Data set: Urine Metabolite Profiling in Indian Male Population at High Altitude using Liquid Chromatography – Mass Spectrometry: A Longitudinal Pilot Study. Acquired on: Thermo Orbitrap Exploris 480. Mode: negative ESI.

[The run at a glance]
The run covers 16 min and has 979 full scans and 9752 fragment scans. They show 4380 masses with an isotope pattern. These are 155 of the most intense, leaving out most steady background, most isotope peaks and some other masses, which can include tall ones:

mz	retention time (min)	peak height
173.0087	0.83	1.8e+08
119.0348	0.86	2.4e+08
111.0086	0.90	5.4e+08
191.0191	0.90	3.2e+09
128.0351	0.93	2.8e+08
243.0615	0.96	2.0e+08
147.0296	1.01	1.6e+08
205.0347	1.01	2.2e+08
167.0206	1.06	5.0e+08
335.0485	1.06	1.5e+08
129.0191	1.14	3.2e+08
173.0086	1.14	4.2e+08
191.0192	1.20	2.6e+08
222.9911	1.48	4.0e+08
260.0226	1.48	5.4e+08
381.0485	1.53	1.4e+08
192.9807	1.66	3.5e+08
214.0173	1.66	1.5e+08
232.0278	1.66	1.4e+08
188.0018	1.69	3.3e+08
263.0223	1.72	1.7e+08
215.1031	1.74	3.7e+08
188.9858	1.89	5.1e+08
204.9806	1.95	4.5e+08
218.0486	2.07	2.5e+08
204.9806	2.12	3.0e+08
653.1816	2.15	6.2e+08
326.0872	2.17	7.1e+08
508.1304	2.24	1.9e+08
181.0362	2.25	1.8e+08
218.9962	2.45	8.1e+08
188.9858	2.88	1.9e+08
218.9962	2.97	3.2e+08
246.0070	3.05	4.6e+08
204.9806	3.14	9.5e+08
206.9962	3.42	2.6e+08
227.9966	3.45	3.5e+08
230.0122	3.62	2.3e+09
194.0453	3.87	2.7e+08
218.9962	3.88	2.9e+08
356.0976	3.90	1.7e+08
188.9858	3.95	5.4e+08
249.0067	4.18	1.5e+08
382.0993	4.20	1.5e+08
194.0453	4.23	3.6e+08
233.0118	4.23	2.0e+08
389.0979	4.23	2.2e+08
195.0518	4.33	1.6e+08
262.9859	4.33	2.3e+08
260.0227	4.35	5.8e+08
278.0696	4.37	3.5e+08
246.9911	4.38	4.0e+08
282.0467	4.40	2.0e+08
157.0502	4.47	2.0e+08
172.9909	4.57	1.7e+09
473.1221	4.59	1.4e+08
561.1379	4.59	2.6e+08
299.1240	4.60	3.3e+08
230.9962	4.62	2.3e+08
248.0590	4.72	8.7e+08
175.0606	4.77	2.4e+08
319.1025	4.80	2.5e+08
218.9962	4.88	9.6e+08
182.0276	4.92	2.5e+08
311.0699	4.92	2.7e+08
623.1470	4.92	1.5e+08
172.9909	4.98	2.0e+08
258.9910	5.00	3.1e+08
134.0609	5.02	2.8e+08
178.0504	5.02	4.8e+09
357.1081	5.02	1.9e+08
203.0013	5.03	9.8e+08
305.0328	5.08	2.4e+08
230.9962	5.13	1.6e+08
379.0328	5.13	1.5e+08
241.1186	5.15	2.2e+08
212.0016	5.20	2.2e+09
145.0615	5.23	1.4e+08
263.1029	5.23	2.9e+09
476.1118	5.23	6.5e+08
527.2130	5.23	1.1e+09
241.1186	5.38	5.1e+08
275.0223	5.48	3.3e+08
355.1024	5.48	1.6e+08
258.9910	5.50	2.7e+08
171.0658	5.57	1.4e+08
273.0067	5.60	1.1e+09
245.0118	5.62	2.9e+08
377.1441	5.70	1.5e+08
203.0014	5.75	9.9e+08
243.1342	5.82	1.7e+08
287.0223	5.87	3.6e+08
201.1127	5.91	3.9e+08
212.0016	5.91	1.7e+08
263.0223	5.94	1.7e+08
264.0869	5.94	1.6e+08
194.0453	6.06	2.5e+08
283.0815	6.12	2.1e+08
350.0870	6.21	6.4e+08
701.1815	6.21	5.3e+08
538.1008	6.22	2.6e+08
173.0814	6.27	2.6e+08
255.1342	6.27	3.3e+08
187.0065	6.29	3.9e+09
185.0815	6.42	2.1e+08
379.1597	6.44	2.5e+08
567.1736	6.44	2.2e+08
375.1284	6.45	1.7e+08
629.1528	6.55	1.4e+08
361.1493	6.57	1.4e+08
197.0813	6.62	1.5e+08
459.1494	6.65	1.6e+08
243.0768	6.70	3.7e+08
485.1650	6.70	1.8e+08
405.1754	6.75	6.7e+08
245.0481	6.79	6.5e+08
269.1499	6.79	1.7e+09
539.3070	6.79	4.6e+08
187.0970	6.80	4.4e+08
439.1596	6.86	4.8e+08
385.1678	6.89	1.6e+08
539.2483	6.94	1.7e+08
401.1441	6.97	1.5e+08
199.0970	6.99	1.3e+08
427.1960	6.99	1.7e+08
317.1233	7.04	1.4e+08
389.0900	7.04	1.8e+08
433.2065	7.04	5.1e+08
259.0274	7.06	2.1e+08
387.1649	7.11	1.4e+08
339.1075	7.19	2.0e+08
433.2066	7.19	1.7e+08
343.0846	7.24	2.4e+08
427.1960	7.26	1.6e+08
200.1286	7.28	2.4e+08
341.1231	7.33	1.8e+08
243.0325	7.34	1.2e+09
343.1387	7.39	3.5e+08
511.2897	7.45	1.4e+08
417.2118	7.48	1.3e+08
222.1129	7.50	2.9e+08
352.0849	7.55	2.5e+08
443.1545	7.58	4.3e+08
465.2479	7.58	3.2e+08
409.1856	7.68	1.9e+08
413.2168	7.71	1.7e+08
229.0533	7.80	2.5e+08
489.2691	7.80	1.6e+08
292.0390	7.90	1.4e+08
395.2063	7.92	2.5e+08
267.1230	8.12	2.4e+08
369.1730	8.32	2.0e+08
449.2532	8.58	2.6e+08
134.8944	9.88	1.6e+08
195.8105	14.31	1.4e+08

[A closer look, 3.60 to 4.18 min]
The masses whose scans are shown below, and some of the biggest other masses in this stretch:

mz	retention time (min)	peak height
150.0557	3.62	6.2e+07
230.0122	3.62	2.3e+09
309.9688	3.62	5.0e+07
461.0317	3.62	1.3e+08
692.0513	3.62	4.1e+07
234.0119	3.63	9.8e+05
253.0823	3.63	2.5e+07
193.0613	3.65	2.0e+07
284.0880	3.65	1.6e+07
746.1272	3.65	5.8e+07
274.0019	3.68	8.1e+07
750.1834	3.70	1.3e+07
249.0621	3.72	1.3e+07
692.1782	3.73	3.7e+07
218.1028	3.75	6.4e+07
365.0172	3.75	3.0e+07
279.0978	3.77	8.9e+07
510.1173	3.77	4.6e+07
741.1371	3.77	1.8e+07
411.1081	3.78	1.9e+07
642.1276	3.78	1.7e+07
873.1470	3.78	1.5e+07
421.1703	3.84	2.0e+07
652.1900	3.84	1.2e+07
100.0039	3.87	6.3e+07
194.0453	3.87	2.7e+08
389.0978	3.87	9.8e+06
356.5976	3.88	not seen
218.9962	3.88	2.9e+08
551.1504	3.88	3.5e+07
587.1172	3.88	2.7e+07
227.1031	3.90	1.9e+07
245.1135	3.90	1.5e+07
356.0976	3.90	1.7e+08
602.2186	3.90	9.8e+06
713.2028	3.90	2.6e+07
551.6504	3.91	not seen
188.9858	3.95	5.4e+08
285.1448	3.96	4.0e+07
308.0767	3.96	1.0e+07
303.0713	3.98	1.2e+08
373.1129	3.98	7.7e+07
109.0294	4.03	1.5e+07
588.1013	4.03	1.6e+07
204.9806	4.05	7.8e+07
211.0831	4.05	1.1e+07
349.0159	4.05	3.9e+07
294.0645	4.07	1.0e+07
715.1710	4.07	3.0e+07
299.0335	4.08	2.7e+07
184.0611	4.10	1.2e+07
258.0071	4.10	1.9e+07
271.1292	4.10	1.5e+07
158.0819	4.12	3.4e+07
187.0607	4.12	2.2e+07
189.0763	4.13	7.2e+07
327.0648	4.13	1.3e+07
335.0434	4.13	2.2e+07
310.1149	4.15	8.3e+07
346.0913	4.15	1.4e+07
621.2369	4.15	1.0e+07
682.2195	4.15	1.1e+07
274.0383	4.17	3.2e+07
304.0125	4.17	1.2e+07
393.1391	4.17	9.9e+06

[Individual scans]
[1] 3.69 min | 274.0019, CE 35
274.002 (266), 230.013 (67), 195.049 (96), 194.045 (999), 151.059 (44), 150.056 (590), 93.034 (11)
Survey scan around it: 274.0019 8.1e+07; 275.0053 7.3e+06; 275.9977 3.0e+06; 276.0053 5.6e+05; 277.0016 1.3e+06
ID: [M-H]- of C9H9NO7S; probably 4-Hydroxyhippuric acid sulfate, O=C(O)CNC(=O)c1cccc(OS(=O)(=O)O)c1 or a near isomer. Confidence 0.81.
Peak formulas, by exact mass:
150.056 = C8H8NO2- (CO5S lost)
194.045 = C9H8NO4- (SO3 lost)
230.013 = C8H8NO5S- (CO2 lost)
274.002 = C9H8NO7S- precursor
Chance of each structure for C9H9NO7S [M-H]-:
4-Hydroxyhippuric acid sulfate, O=C(O)CNC(=O)c1cccc(OS(=O)(=O)O)c1 0.47
other 0.53

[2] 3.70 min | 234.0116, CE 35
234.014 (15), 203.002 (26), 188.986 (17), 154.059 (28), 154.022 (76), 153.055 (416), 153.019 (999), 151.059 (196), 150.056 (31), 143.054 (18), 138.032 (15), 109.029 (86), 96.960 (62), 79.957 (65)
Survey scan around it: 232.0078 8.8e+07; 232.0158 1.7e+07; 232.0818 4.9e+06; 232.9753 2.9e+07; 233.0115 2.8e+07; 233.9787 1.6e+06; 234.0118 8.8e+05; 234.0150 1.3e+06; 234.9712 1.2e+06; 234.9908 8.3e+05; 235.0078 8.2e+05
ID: No confident match or formula. The spectrum may be mixed.

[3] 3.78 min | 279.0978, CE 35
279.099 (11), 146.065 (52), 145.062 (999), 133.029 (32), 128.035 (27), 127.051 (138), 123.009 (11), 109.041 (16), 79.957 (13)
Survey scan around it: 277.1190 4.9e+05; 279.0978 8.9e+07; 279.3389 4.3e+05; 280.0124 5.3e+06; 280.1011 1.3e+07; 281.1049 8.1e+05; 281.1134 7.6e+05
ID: Tentatively 3-hydroxyphenylacetoylglutamine, NC(=O)CCC(NC(=O)Cc1cccc(O)c1)C(=O)O or a related isomer (C13H16N2O5, [M-H]-). Confidence 0.51.
Peak formulas, by exact mass:
127.051 = C5H7N2O2- (C8H8O3 lost)
145.062 = C5H9N2O3- (C8H6O2 lost)
279.099 = C13H15N2O5- precursor
Chance of each structure for C13H16N2O5 [M-H]-:
3-hydroxyphenylacetoylglutamine, NC(=O)CCC(NC(=O)Cc1cccc(O)c1)C(=O)O 0.12
NC(=O)CCC(NC(=O)Cc1ccc(O)cc1)C(=O)O (in silico) 0.04
other 0.84

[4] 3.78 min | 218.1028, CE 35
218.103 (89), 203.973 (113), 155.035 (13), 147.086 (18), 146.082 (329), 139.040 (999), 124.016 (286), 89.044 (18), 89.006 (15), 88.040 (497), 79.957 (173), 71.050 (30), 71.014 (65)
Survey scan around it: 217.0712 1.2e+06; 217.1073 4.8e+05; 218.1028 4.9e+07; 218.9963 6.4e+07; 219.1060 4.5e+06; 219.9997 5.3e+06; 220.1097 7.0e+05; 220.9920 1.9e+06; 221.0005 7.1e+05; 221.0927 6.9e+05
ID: Tentatively pantothenic acid, CC(C)(CO)C(O)C(=O)NCCC(=O)O or a related isomer (C9H17NO5, [M-H]-). Confidence 0.64.
Peak formulas, by exact mass:
71.014 = C3H3O2- (C6H13NO3 lost)
88.040 = C3H6NO2- (C6H10O3 lost)
124.016 = C6H4O3-•
139.040 = C7H7O3-
146.082 = C6H12NO3- (C3H4O2 lost)
218.103 = C9H16NO5- precursor
Chance of each structure for C9H17NO5 [M-H]-:
pantothenic acid, CC(C)(CO)C(O)C(=O)NCCC(=O)O 0.48
CC(C)(CO)C(O)C(=O)OCCC(N)=O 0.05
4-(2-carboxyethylamino)-3-hydroxy-2,2-dimethylbutanoic acid, CC(C)(C(=O)O)C(O)CNCCC(=O)O 0.03
other 0.44

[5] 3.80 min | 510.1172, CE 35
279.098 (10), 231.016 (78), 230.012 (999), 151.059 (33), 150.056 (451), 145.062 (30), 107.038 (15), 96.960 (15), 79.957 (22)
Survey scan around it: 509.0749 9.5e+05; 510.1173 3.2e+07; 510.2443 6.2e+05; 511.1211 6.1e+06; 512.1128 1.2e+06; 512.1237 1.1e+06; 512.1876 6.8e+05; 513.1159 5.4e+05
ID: Candidate ion formulas, none certain: C21H24N3O10S-, score 0.65. If right, neutral C21H25N3O10S, [M-H]-. Assuming C21H24N3O10S-: fragments: 230.012 C8H8NO5S-, 150.056 C8H8NO2-.

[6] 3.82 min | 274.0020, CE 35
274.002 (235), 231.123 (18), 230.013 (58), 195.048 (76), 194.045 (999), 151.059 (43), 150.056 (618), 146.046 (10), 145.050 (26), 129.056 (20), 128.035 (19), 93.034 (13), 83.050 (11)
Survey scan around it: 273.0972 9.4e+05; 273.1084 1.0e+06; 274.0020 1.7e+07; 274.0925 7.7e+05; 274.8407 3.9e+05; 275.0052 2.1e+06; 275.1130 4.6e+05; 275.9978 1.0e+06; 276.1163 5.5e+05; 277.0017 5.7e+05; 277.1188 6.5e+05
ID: Ion formula C9H8NO7S-; adduct and structure open. Confidence 1.00.
Peak formulas, by exact mass:
150.056 = C8H8NO2- (CO5S lost)
194.045 = C9H8NO4- (SO3 lost)
230.013 = C8H8NO5S- (CO2 lost)
274.002 = C9H8NO7S- precursor

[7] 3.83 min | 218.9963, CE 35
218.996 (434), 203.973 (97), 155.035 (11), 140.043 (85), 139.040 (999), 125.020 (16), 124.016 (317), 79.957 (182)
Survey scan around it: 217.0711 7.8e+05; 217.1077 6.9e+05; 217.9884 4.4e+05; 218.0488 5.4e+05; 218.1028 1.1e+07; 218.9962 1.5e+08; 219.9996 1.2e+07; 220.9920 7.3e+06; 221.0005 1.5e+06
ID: Ion C7H7O6S-, likely [M-H]- of C7H8O6S; structure open. Confidence 0.98. Likely class: Organic sulfuric acids and derivatives.
Peak formulas, by exact mass:
124.016 = C6H4O3-•
139.040 = C7H7O3- (SO3 lost)
218.996 = C7H7O6S- precursor
Chance of each structure for C7H8O6S [M-H]-:
COc1cc(OS(=O)(=O)O)ccc1O (in silico) 0.13
(4-hydroxy-2-methoxyphenyl) hydrogen sulfate, COc1cc(O)ccc1OS(=O)(=O)O 0.09
2-methylpyrogallol sulfate, COc1c(O)cccc1OS(=O)(=O)O 0.06
other 0.72

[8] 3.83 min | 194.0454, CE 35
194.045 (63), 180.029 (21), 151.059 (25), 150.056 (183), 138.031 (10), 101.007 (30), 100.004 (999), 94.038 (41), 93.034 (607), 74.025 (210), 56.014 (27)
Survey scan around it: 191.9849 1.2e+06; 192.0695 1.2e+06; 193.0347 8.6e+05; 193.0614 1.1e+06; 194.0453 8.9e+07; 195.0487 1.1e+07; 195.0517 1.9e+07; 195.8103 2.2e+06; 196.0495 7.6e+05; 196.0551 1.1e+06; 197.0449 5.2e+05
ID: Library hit: 4-Hydroxyhippuric acid; C9H9NO4; [M-H]-; O=C(O)CNC(=O)c1ccc(O)cc1.
Peak formulas, by exact mass:
56.014 = C2H2NO- (C7H6O3 lost)
74.025 = C2H4NO2- glycinate
93.034 = C6H5O- (piece *c1ccc(O)cc1)
100.004 = C3H2NO3- (C6H6O lost)
150.056 = C8H8NO2- (CO2 lost)
194.045 = C9H8NO4- precursor

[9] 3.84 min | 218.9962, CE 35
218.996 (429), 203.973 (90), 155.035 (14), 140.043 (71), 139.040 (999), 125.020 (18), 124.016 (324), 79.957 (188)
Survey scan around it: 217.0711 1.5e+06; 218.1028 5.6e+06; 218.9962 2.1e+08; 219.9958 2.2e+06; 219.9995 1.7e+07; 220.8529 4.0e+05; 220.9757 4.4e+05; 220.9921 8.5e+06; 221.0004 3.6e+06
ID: Ion C7H7O6S-, likely [M-H]- of C7H8O6S; structure open. Confidence 0.98. Likely class: Organic sulfuric acids and derivatives.
Peak formulas, by exact mass:
124.016 = C6H4O3-•
139.040 = C7H7O3- (SO3 lost)
218.996 = C7H7O6S- precursor
Chance of each structure for C7H8O6S [M-H]-:
COc1cc(OS(=O)(=O)O)ccc1O (in silico) 0.13
(4-hydroxy-2-methoxyphenyl) hydrogen sulfate, COc1cc(O)ccc1OS(=O)(=O)O 0.09
2-methylpyrogallol sulfate, COc1c(O)cccc1OS(=O)(=O)O 0.06
other 0.72

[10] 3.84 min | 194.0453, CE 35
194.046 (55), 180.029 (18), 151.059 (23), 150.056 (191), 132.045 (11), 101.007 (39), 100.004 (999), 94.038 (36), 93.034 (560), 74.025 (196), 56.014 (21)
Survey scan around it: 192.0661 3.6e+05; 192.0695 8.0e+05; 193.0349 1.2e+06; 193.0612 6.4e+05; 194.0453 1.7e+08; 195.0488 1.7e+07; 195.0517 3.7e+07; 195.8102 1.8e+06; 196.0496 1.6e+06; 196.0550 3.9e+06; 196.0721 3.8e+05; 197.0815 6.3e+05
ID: C9H9NO4, seen as [M-H]-. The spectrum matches 4-Hydroxyhippuric acid, O=C(O)CNC(=O)c1ccc(O)cc1 (MSI level 2).
Peak formulas, by exact mass:
56.014 = C2H2NO- (C7H6O3 lost)
74.025 = C2H4NO2- glycinate
93.034 = C6H5O- (piece *c1ccc(O)cc1)
100.004 = C3H2NO3- (C6H6O lost)
132.045 = C8H6NO- (CH2O3 lost)
150.056 = C8H8NO2- (CO2 lost)
194.046 = C9H8NO4- precursor

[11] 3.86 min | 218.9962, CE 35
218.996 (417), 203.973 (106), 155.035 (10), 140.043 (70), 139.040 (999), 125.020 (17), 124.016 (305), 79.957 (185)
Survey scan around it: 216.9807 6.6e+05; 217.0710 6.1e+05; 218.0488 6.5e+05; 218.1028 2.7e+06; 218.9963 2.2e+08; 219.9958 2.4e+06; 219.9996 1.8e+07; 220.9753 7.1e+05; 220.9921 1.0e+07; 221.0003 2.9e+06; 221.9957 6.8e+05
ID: Ion C7H7O6S-, likely [M-H]- of C7H8O6S; structure open. Confidence 0.98.
Peak formulas, by exact mass:
124.016 = C6H4O3-•
139.040 = C7H7O3- (SO3 lost)
203.973 = C6H4O6S-•
218.996 = C7H7O6S- precursor
Chance of each structure for C7H8O6S [M-H]-:
COc1cc(OS(=O)(=O)O)ccc1O (in silico) 0.13
(4-hydroxy-2-methoxyphenyl) hydrogen sulfate, COc1cc(O)ccc1OS(=O)(=O)O 0.09
2-methylpyrogallol sulfate, COc1c(O)cccc1OS(=O)(=O)O 0.06
other 0.72

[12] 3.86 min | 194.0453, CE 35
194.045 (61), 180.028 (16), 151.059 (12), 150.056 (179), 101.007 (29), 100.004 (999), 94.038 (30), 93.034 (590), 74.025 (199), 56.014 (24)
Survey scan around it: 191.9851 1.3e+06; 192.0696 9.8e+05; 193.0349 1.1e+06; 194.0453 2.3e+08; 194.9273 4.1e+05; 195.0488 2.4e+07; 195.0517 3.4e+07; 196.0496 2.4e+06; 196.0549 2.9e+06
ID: Neutral formula C9H9NO4 ([M-H]-); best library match 4-Hydroxyhippuric acid, SMILES c1cc(O)ccc1C(=O)NCC(=O)O.
Peak formulas, by exact mass:
56.014 = C2H2NO- (C7H6O3 lost)
74.025 = C2H4NO2- glycinate
93.034 = C6H5O- (piece *c1ccc(O)cc1)
100.004 = C3H2NO3- (C6H6O lost)
150.056 = C8H8NO2- (CO2 lost)
194.045 = C9H8NO4- precursor

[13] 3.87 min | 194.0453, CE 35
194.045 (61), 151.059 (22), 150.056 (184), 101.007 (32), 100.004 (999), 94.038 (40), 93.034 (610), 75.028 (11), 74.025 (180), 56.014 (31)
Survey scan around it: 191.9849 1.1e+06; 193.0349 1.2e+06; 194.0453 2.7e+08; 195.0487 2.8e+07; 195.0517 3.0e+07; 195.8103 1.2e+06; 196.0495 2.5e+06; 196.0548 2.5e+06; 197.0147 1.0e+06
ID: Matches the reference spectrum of 4-Hydroxyhippuric acid. Formula C9H9NO4, ion [M-H]-, structure O=C(O)CNC(=O)c1ccc(O)cc1.
Peak formulas, by exact mass:
56.014 = C2H2NO- (C7H6O3 lost)
74.025 = C2H4NO2- glycinate
93.034 = C6H5O- (piece *c1ccc(O)cc1)
100.004 = C3H2NO3- (C6H6O lost)
150.056 = C8H8NO2- (CO2 lost)
194.045 = C9H8NO4- precursor

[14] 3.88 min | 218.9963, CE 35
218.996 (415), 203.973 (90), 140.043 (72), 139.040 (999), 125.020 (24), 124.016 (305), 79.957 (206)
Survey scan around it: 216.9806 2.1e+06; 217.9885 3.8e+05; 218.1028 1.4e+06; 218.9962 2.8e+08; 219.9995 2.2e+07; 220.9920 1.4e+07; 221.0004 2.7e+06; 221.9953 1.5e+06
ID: Ion C7H7O6S-, likely [M-H]- of C7H8O6S; structure open. Confidence 0.98.
Peak formulas, by exact mass:
124.016 = C6H4O3-•
139.040 = C7H7O3- (SO3 lost)
218.996 = C7H7O6S- precursor
Chance of each structure for C7H8O6S [M-H]-:
COc1cc(OS(=O)(=O)O)ccc1O (in silico) 0.13
(4-hydroxy-2-methoxyphenyl) hydrogen sulfate, COc1cc(O)ccc1OS(=O)(=O)O 0.09
2-methylpyrogallol sulfate, COc1c(O)cccc1OS(=O)(=O)O 0.06
other 0.72

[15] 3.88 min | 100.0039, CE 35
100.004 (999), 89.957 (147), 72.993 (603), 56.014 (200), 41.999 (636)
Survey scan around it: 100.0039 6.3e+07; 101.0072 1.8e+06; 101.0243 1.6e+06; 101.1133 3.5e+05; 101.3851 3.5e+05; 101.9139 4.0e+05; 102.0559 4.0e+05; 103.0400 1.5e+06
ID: Appears at about the same time as scan 8, whose fragments include this mass, so it may be a piece broken off in the ion source. From this scan alone: Ion C3H2NO3-, likely [M-H]- of C3H3NO3; structure open. Confidence 0.97.
Peak formulas, by exact mass:
41.999 = CNO- (C2H2O2 lost)
56.014 = C2H2NO- (CO2 lost)
72.993 = C2HO3- (HCN lost)
100.004 = C3H2NO3- precursor
Chance of each structure for C3H3NO3 [M-H]-:
4-hydroxy-2H-1,2-oxazol-5-one, O=c1o[nH]cc1O 0.11
2,4-Oxazolidinedione, O=C1COC(=O)N1 0.07
1,3-oxazolidine-2,5-dione, O=C1CNC(=O)O1 0.05
O=c1cc(O)[nH]o1 (in silico) 0.04
other 0.73

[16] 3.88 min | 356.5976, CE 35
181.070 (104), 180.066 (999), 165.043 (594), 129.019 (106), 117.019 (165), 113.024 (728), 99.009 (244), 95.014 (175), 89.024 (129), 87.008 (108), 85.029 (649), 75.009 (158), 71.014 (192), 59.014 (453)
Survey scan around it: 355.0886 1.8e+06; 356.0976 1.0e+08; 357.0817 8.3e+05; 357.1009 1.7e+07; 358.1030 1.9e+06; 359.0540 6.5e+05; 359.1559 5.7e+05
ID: By mass alone: 129.019 C5H5O4-, 117.019 C4H5O4-, 113.024 C5H5O3-, 99.009 C4H3O3-, 95.014 C5H3O2-, 89.024 C3H5O3-, 87.008 C3H3O3-, 85.029 C4H5O2-, 75.009 C2H3O3-, 71.014 C3H3O2-, 59.014 C2H3O2-. Often a marker: 113.024 (hexuronic acid or hexose fragment); isomers are possible.

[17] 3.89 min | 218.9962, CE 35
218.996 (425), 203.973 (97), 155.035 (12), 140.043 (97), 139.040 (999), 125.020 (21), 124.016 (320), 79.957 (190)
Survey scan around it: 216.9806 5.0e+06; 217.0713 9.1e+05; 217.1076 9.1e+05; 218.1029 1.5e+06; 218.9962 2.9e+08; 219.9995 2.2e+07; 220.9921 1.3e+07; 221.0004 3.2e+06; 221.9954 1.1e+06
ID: Ion C7H7O6S-, likely [M-H]- of C7H8O6S; structure open. Confidence 0.98.
Peak formulas, by exact mass:
124.016 = C6H4O3-•
139.040 = C7H7O3- (SO3 lost)
218.996 = C7H7O6S- precursor
Chance of each structure for C7H8O6S [M-H]-:
COc1cc(OS(=O)(=O)O)ccc1O (in silico) 0.13
(4-hydroxy-2-methoxyphenyl) hydrogen sulfate, COc1cc(O)ccc1OS(=O)(=O)O 0.09
2-methylpyrogallol sulfate, COc1c(O)cccc1OS(=O)(=O)O 0.06
other 0.72

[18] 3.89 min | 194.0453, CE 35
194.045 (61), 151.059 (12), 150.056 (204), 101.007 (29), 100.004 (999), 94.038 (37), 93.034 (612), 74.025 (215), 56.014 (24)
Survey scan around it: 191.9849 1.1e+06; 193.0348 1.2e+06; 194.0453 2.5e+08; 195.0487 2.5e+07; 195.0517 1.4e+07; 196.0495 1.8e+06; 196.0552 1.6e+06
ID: Neutral formula C9H9NO4 ([M-H]-); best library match 4-Hydroxyhippuric acid, SMILES O=C(O)CNC(=O)c1ccc(O)cc1.
Peak formulas, by exact mass:
56.014 = C2H2NO- (C7H6O3 lost)
74.025 = C2H4NO2- glycinate
93.034 = C6H5O- (piece *c1ccc(O)cc1)
100.004 = C3H2NO3- (C6H6O lost)
150.056 = C8H8NO2- (CO2 lost)
194.045 = C9H8NO4- precursor

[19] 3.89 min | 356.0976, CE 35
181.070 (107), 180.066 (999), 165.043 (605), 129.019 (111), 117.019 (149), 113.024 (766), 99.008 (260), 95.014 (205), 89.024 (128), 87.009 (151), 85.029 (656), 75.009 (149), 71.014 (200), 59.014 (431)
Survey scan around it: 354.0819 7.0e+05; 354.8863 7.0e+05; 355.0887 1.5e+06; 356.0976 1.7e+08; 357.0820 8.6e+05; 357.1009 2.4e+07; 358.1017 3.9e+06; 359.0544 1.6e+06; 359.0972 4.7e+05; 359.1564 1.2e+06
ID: Ion C15H18NO9-, likely [M-H]- of C15H19NO9; structure open. Confidence 0.99.
Peak formulas, by exact mass:
59.014 = C2H3O2-
71.014 = C3H3O2-
75.009 = C2H3O3-
85.029 = C4H5O2-
87.009 = C3H3O3-
89.024 = C3H5O3-
95.014 = C5H3O2-
99.008 = C4H3O3-
113.024 = C5H5O3-
117.019 = C4H5O4-
129.019 = C5H5O4-
165.043 = C8H7NO3-•
180.066 = C9H10NO3- (C6H8O6 lost)
Chance of each structure for C15H19NO9 [M-H]-:
2-methoxyacetaminophen glucuronide, COc1cc(OC2OC(C(=O)O)C(O)C(O)C2O)ccc1NC(C)=O 0.07
COc1cc(NC(C)=O)ccc1OC1OC(C(=O)O)C(O)C(O)C1O 0.04
other 0.89

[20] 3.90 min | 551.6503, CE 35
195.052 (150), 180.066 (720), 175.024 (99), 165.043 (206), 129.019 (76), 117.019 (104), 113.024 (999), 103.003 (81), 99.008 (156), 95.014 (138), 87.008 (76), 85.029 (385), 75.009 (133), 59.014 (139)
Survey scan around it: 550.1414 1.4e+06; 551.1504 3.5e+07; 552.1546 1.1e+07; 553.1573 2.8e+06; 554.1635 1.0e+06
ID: By mass alone: 129.019 C5H5O4-, 117.019 C4H5O4-, 113.024 C5H5O3-, 103.003 C3H3O4-, 99.008 C4H3O3-, 95.014 C5H3O2-, 87.008 C3H3O3-, 85.029 C4H5O2-, 75.009 C2H3O3-, 59.014 C2H3O2-. Often a marker: 113.024 (hexuronic acid or hexose fragment); isomers are possible.

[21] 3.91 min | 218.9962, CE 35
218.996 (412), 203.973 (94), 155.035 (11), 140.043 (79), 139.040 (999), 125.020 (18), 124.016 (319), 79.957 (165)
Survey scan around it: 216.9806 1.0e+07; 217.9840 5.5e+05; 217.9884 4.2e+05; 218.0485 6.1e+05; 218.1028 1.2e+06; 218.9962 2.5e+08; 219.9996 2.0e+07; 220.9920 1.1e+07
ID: Ion C7H7O6S-, likely [M-H]- of C7H8O6S; structure open. Confidence 0.98.
Peak formulas, by exact mass:
124.016 = C6H4O3-•
139.040 = C7H7O3- (SO3 lost)
218.996 = C7H7O6S- precursor
Chance of each structure for C7H8O6S [M-H]-:
COc1cc(OS(=O)(=O)O)ccc1O (in silico) 0.13
(4-hydroxy-2-methoxyphenyl) hydrogen sulfate, COc1cc(O)ccc1OS(=O)(=O)O 0.09
2-methylpyrogallol sulfate, COc1c(O)cccc1OS(=O)(=O)O 0.06
other 0.72

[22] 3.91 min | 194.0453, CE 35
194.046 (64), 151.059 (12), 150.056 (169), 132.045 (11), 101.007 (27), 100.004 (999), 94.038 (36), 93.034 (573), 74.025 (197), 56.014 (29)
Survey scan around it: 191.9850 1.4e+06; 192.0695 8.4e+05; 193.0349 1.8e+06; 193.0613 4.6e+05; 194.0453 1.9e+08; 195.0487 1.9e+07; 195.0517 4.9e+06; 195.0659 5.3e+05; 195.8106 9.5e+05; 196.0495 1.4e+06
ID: Level 2: 4-Hydroxyhippuric acid | C9H9NO4 | [M-H]- | O=C(O)CNC(=O)c1ccc(O)cc1.
Peak formulas, by exact mass:
56.014 = C2H2NO- (C7H6O3 lost)
74.025 = C2H4NO2- glycinate
93.034 = C6H5O- (piece *c1ccc(O)cc1)
100.004 = C3H2NO3- (C6H6O lost)
132.045 = C8H6NO- (CH2O3 lost)
150.056 = C8H8NO2- (CO2 lost)
194.046 = C9H8NO4- precursor

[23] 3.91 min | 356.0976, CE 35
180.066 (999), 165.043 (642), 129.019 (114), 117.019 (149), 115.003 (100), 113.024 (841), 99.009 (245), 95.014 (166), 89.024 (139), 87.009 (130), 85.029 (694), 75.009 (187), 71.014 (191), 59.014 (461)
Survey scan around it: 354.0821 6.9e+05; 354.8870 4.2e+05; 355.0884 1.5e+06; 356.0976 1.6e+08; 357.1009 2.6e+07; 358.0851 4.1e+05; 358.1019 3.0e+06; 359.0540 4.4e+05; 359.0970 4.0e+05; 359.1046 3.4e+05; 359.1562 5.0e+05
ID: Ion C15H18NO9-, likely [M-H]- of C15H19NO9; structure open. Confidence 0.99.
Peak formulas, by exact mass:
59.014 = C2H3O2-
71.014 = C3H3O2-
75.009 = C2H3O3-
85.029 = C4H5O2-
87.009 = C3H3O3-
89.024 = C3H5O3-
95.014 = C5H3O2-
99.009 = C4H3O3-
113.024 = C5H5O3-
115.003 = C4H3O4-
117.019 = C4H5O4-
129.019 = C5H5O4-
165.043 = C8H7NO3-•
180.066 = C9H10NO3- (C6H8O6 lost)
Chance of each structure for C15H19NO9 [M-H]-:
2-methoxyacetaminophen glucuronide, COc1cc(OC2OC(C(=O)O)C(O)C(O)C2O)ccc1NC(C)=O 0.07
COc1cc(NC(C)=O)ccc1OC1OC(C(=O)O)C(O)C(O)C1O 0.04
other 0.89

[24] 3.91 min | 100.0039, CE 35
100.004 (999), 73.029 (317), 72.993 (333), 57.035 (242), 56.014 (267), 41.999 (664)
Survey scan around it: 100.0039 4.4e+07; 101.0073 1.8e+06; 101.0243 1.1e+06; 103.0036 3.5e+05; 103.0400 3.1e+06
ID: Elutes with scan 8, which has this ion among its fragments, so it may be a piece broken off in the ion source. Without that clue: Ion C3H2NO3-, likely [M-H]- of C3H3NO3; structure open. Confidence 0.98.
Peak formulas, by exact mass:
41.999 = CNO- (C2H2O2 lost)
56.014 = C2H2NO- (CO2 lost)
72.993 = C2HO3- (HCN lost)
100.004 = C3H2NO3- precursor
Chance of each structure for C3H3NO3 [M-H]-:
4-hydroxy-2H-1,2-oxazol-5-one, O=c1o[nH]cc1O 0.21
2-cyano-2-hydroxyacetic acid, N#CC(O)C(=O)O (in silico) 0.04
3-oxoaziridine-2-carboxylic acid, O=C(O)C1NC1=O 0.03
1,3-oxazole-4,5-diol, Oc1ncoc1O 0.03
other 0.69

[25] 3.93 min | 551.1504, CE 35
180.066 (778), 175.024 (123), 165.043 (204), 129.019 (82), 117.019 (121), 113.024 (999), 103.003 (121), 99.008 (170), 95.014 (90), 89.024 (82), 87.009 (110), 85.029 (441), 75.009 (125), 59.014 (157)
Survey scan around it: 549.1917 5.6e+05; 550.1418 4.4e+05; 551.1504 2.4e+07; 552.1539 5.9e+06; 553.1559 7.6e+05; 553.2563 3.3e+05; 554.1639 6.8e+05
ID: Ion C24H27N2O13-, likely [M-H]- of C24H28N2O13; structure open. Confidence 0.83.
Peak formulas, by exact mass:
59.014 = C2H3O2-
75.009 = C2H3O3-
85.029 = C4H5O2-
87.009 = C3H3O3-
89.024 = C3H5O3-
95.014 = C5H3O2-
99.008 = C4H3O3-
103.003 = C3H3O4-
113.024 = C5H5O3-
117.019 = C4H5O4-
129.019 = C5H5O4-
165.043 = C8H7NO3-•
175.024 = C6H7O6-
180.066 = C9H10NO3-

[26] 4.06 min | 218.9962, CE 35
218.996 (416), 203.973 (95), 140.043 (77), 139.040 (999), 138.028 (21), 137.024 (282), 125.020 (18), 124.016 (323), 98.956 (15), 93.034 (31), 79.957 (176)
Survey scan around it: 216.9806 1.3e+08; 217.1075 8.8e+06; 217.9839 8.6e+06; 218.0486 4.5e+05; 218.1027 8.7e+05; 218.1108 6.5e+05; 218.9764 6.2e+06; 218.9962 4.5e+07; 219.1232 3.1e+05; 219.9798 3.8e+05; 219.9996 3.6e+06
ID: Ion C7H7O6S-, likely [M-H]- of C7H8O6S; structure open. Confidence 0.97.
Peak formulas, by exact mass:
124.016 = C6H4O3-•
137.024 = C7H5O3- (H2O3S lost)
139.040 = C7H7O3- (SO3 lost)
218.996 = C7H7O6S- precursor
Chance of each structure for C7H8O6S [M-H]-:
Methylpyrogallol sulfate 2, COc1cccc(OS(=O)(=O)O)c1O 0.08
Methylpyrogallol sulfate 1, COc1cccc(O)c1OS(=O)(=O)O 0.08
(4-hydroxy-2-methoxyphenyl) hydrogen sulfate, COc1cc(O)ccc1OS(=O)(=O)O 0.04
2-methylpyrogallol sulfate, COc1c(O)cccc1OS(=O)(=O)O 0.04
other 0.76

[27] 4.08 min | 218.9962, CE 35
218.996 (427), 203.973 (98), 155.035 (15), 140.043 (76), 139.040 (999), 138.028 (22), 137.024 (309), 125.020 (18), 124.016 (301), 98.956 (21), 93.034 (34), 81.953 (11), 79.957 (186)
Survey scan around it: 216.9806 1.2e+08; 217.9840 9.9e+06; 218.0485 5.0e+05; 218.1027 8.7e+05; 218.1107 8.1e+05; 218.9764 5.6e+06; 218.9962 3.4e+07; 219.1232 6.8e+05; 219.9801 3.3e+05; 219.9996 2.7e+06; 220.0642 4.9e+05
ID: Ion C7H7O6S-, likely [M-H]- of C7H8O6S; structure open. Confidence 0.95. Likely class: Organic sulfuric acids and derivatives.
Peak formulas, by exact mass:
124.016 = C6H4O3-•
137.024 = C7H5O3- (H2O3S lost)
139.040 = C7H7O3- (SO3 lost)
218.996 = C7H7O6S- precursor
Chance of each structure for C7H8O6S [M-H]-:
COc1cc(OS(=O)(=O)O)ccc1O (in silico) 0.13
(4-hydroxy-2-methoxyphenyl) hydrogen sulfate, COc1cc(O)ccc1OS(=O)(=O)O 0.09
2-methylpyrogallol sulfate, COc1c(O)cccc1OS(=O)(=O)O 0.06
other 0.72

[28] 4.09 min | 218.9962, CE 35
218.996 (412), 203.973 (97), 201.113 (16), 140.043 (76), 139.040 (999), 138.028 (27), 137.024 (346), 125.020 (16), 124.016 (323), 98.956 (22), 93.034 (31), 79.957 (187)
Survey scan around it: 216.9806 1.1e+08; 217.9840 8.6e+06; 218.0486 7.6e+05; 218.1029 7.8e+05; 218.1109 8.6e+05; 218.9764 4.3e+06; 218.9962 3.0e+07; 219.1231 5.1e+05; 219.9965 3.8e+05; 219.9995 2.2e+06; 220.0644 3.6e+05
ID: Ion C7H7O6S-, likely [M-H]- of C7H8O6S; structure open. Confidence 0.96.
Peak formulas, by exact mass:
124.016 = C6H4O3-•
137.024 = C7H5O3- (H2O3S lost)
139.040 = C7H7O3- (SO3 lost)
218.996 = C7H7O6S- precursor
Chance of each structure for C7H8O6S [M-H]-:
Methylpyrogallol sulfate 2, COc1cccc(OS(=O)(=O)O)c1O 0.08
Methylpyrogallol sulfate 1, COc1cccc(O)c1OS(=O)(=O)O 0.08
(4-hydroxy-2-methoxyphenyl) hydrogen sulfate, COc1cc(O)ccc1OS(=O)(=O)O 0.04
2-methylpyrogallol sulfate, COc1c(O)cccc1OS(=O)(=O)O 0.04
other 0.76

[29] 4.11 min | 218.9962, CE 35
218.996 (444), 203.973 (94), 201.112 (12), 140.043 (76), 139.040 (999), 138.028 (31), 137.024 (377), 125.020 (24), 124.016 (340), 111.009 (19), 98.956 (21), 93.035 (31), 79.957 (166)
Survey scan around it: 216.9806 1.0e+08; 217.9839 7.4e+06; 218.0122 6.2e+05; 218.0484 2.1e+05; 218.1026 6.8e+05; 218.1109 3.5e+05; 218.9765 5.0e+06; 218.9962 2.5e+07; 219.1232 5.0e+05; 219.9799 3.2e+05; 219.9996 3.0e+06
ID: Ion C7H7O6S-, likely [M-H]- of C7H8O6S; structure open. Confidence 0.96.
Peak formulas, by exact mass:
124.016 = C6H4O3-•
137.024 = C7H5O3- (H2O3S lost)
139.040 = C7H7O3- (SO3 lost)
218.996 = C7H7O6S- precursor
Chance of each structure for C7H8O6S [M-H]-:
Methylpyrogallol sulfate 2, COc1cccc(OS(=O)(=O)O)c1O 0.08
Methylpyrogallol sulfate 1, COc1cccc(O)c1OS(=O)(=O)O 0.08
(4-hydroxy-2-methoxyphenyl) hydrogen sulfate, COc1cc(O)ccc1OS(=O)(=O)O 0.04
2-methylpyrogallol sulfate, COc1c(O)cccc1OS(=O)(=O)O 0.04
other 0.76

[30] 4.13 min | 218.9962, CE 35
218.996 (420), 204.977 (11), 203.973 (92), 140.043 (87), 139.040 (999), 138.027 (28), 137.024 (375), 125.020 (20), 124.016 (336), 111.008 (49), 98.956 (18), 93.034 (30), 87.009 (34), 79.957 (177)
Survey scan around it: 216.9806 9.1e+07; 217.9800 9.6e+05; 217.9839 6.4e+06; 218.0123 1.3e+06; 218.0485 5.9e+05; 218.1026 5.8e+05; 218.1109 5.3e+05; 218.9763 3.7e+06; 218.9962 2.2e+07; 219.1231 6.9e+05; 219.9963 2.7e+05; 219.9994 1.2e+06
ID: Ion C7H7O6S-, likely [M-H]- of C7H8O6S; structure open. Confidence 0.95. Likely class: Organic sulfuric acids and derivatives.
Peak formulas, by exact mass:
111.008 = C5H3O3- (C2H4O3S lost)
124.016 = C6H4O3-•
137.024 = C7H5O3- (H2O3S lost)
139.040 = C7H7O3- (SO3 lost)
218.996 = C7H7O6S- precursor
Chance of each structure for C7H8O6S [M-H]-:
COc1cc(OS(=O)(=O)O)ccc1O (in silico) 0.13
(4-hydroxy-2-methoxyphenyl) hydrogen sulfate, COc1cc(O)ccc1OS(=O)(=O)O 0.09
2-methylpyrogallol sulfate, COc1c(O)cccc1OS(=O)(=O)O 0.06
other 0.72

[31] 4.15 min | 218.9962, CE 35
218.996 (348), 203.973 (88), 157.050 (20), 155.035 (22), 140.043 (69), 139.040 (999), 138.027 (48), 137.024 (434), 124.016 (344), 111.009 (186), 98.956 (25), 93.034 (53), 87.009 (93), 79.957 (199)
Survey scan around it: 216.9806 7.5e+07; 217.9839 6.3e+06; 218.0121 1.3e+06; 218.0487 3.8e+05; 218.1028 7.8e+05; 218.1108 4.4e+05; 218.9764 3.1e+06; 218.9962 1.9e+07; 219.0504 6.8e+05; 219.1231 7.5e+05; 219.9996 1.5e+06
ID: Ion C7H7O6S-, likely [M-H]- of C7H8O6S; structure open. Confidence 0.94.
Peak formulas, by exact mass:
87.009 = C3H3O3- (C4H4O3S lost)
93.034 = C6H5O- (CH2O5S lost)
111.009 = C5H3O3- (C2H4O3S lost)
124.016 = C6H4O3-•
137.024 = C7H5O3- (H2O3S lost)
139.040 = C7H7O3- (SO3 lost)
218.996 = C7H7O6S- precursor
Chance of each structure for C7H8O6S [M-H]-:
Methylpyrogallol sulfate 2, COc1cccc(OS(=O)(=O)O)c1O 0.08
Methylpyrogallol sulfate 1, COc1cccc(O)c1OS(=O)(=O)O 0.08
(4-hydroxy-2-methoxyphenyl) hydrogen sulfate, COc1cc(O)ccc1OS(=O)(=O)O 0.04
2-methylpyrogallol sulfate, COc1c(O)cccc1OS(=O)(=O)O 0.04
other 0.76

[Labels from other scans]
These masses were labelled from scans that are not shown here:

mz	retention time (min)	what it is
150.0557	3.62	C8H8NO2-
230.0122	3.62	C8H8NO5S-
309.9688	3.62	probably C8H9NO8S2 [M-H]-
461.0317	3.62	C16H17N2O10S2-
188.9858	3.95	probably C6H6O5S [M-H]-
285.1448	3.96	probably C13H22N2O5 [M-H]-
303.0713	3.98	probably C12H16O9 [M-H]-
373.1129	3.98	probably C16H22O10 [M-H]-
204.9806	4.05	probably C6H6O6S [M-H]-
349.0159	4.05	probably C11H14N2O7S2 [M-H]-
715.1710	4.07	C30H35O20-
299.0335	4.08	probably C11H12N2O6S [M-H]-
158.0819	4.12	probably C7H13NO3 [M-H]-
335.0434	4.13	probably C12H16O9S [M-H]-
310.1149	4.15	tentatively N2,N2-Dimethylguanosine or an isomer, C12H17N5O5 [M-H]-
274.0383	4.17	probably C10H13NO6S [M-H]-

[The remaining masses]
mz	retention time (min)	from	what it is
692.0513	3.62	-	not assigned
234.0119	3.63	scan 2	not assigned
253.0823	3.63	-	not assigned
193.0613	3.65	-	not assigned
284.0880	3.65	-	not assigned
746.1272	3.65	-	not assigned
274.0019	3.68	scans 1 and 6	likely 4-Hydroxyhippuric acid sulfate or an isomer, C9H9NO7S [M-H]-
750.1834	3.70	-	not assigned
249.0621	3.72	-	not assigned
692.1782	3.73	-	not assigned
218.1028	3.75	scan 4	tentatively pantothenic acid or an isomer, C9H17NO5 [M-H]-
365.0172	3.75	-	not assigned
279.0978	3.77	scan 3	tentatively 3-hydroxyphenylacetoylglutamine or an isomer, C13H16N2O5 [M-H]-
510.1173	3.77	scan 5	not assigned
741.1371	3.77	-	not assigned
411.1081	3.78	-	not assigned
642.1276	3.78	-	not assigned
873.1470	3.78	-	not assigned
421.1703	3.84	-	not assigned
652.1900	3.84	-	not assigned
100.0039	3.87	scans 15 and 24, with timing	C3H2NO3-, probably an in-source fragment of the molecule that gives 194.0453 (putatively 4-Hydroxyhippuric acid)
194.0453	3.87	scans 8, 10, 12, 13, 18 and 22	putatively 4-Hydroxyhippuric acid, C9H9NO4 [M-H]-
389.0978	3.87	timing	probably [2M-H]- of the molecule that gives 194.0453 (putatively 4-Hydroxyhippuric acid)
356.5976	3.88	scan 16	not assigned
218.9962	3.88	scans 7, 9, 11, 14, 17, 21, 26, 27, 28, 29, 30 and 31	probably C7H8O6S [M-H]-
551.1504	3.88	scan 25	probably C24H28N2O13 [M-H]-
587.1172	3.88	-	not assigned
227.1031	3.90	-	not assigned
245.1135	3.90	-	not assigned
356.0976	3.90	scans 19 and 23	probably C15H19NO9 [M-H]-
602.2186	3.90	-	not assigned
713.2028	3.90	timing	probably [2M-H]- of the molecule that gives 356.0976 (C15H19NO9)
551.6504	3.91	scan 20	not assigned
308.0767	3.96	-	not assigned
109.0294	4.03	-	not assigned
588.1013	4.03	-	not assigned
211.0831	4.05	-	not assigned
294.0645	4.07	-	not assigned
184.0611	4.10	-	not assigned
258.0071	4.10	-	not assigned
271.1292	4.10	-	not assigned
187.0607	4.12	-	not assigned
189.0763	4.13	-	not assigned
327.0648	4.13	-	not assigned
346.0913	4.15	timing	probably [M+Cl]- of the molecule that gives 310.1149 (tentatively N2,N2-Dimethylguanosine or an isomer)
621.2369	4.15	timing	probably [2M-H]- of the molecule that gives 310.1149 (tentatively N2,N2-Dimethylguanosine or an isomer)
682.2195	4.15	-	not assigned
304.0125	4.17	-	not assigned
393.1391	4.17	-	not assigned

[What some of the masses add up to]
- At 3.87 min, 3 masses probably come from one molecule, putatively 4-Hydroxyhippuric acid (C9H9NO4): 194.0453 [M-H]-, 389.0978 [2M-H]- and 100.0039 fragment.
- At 3.90 min, 2 masses probably come from one molecule, C15H19NO9: 356.0976 [M-H]- and 713.2028 [2M-H]-.
- At 4.15 min, 3 masses probably come from one molecule, tentatively N2,N2-Dimethylguanosine or an isomer (C12H17N5O5): 310.1149 [M-H]-, 346.0913 [M+Cl]- and 621.2369 [2M-H]-.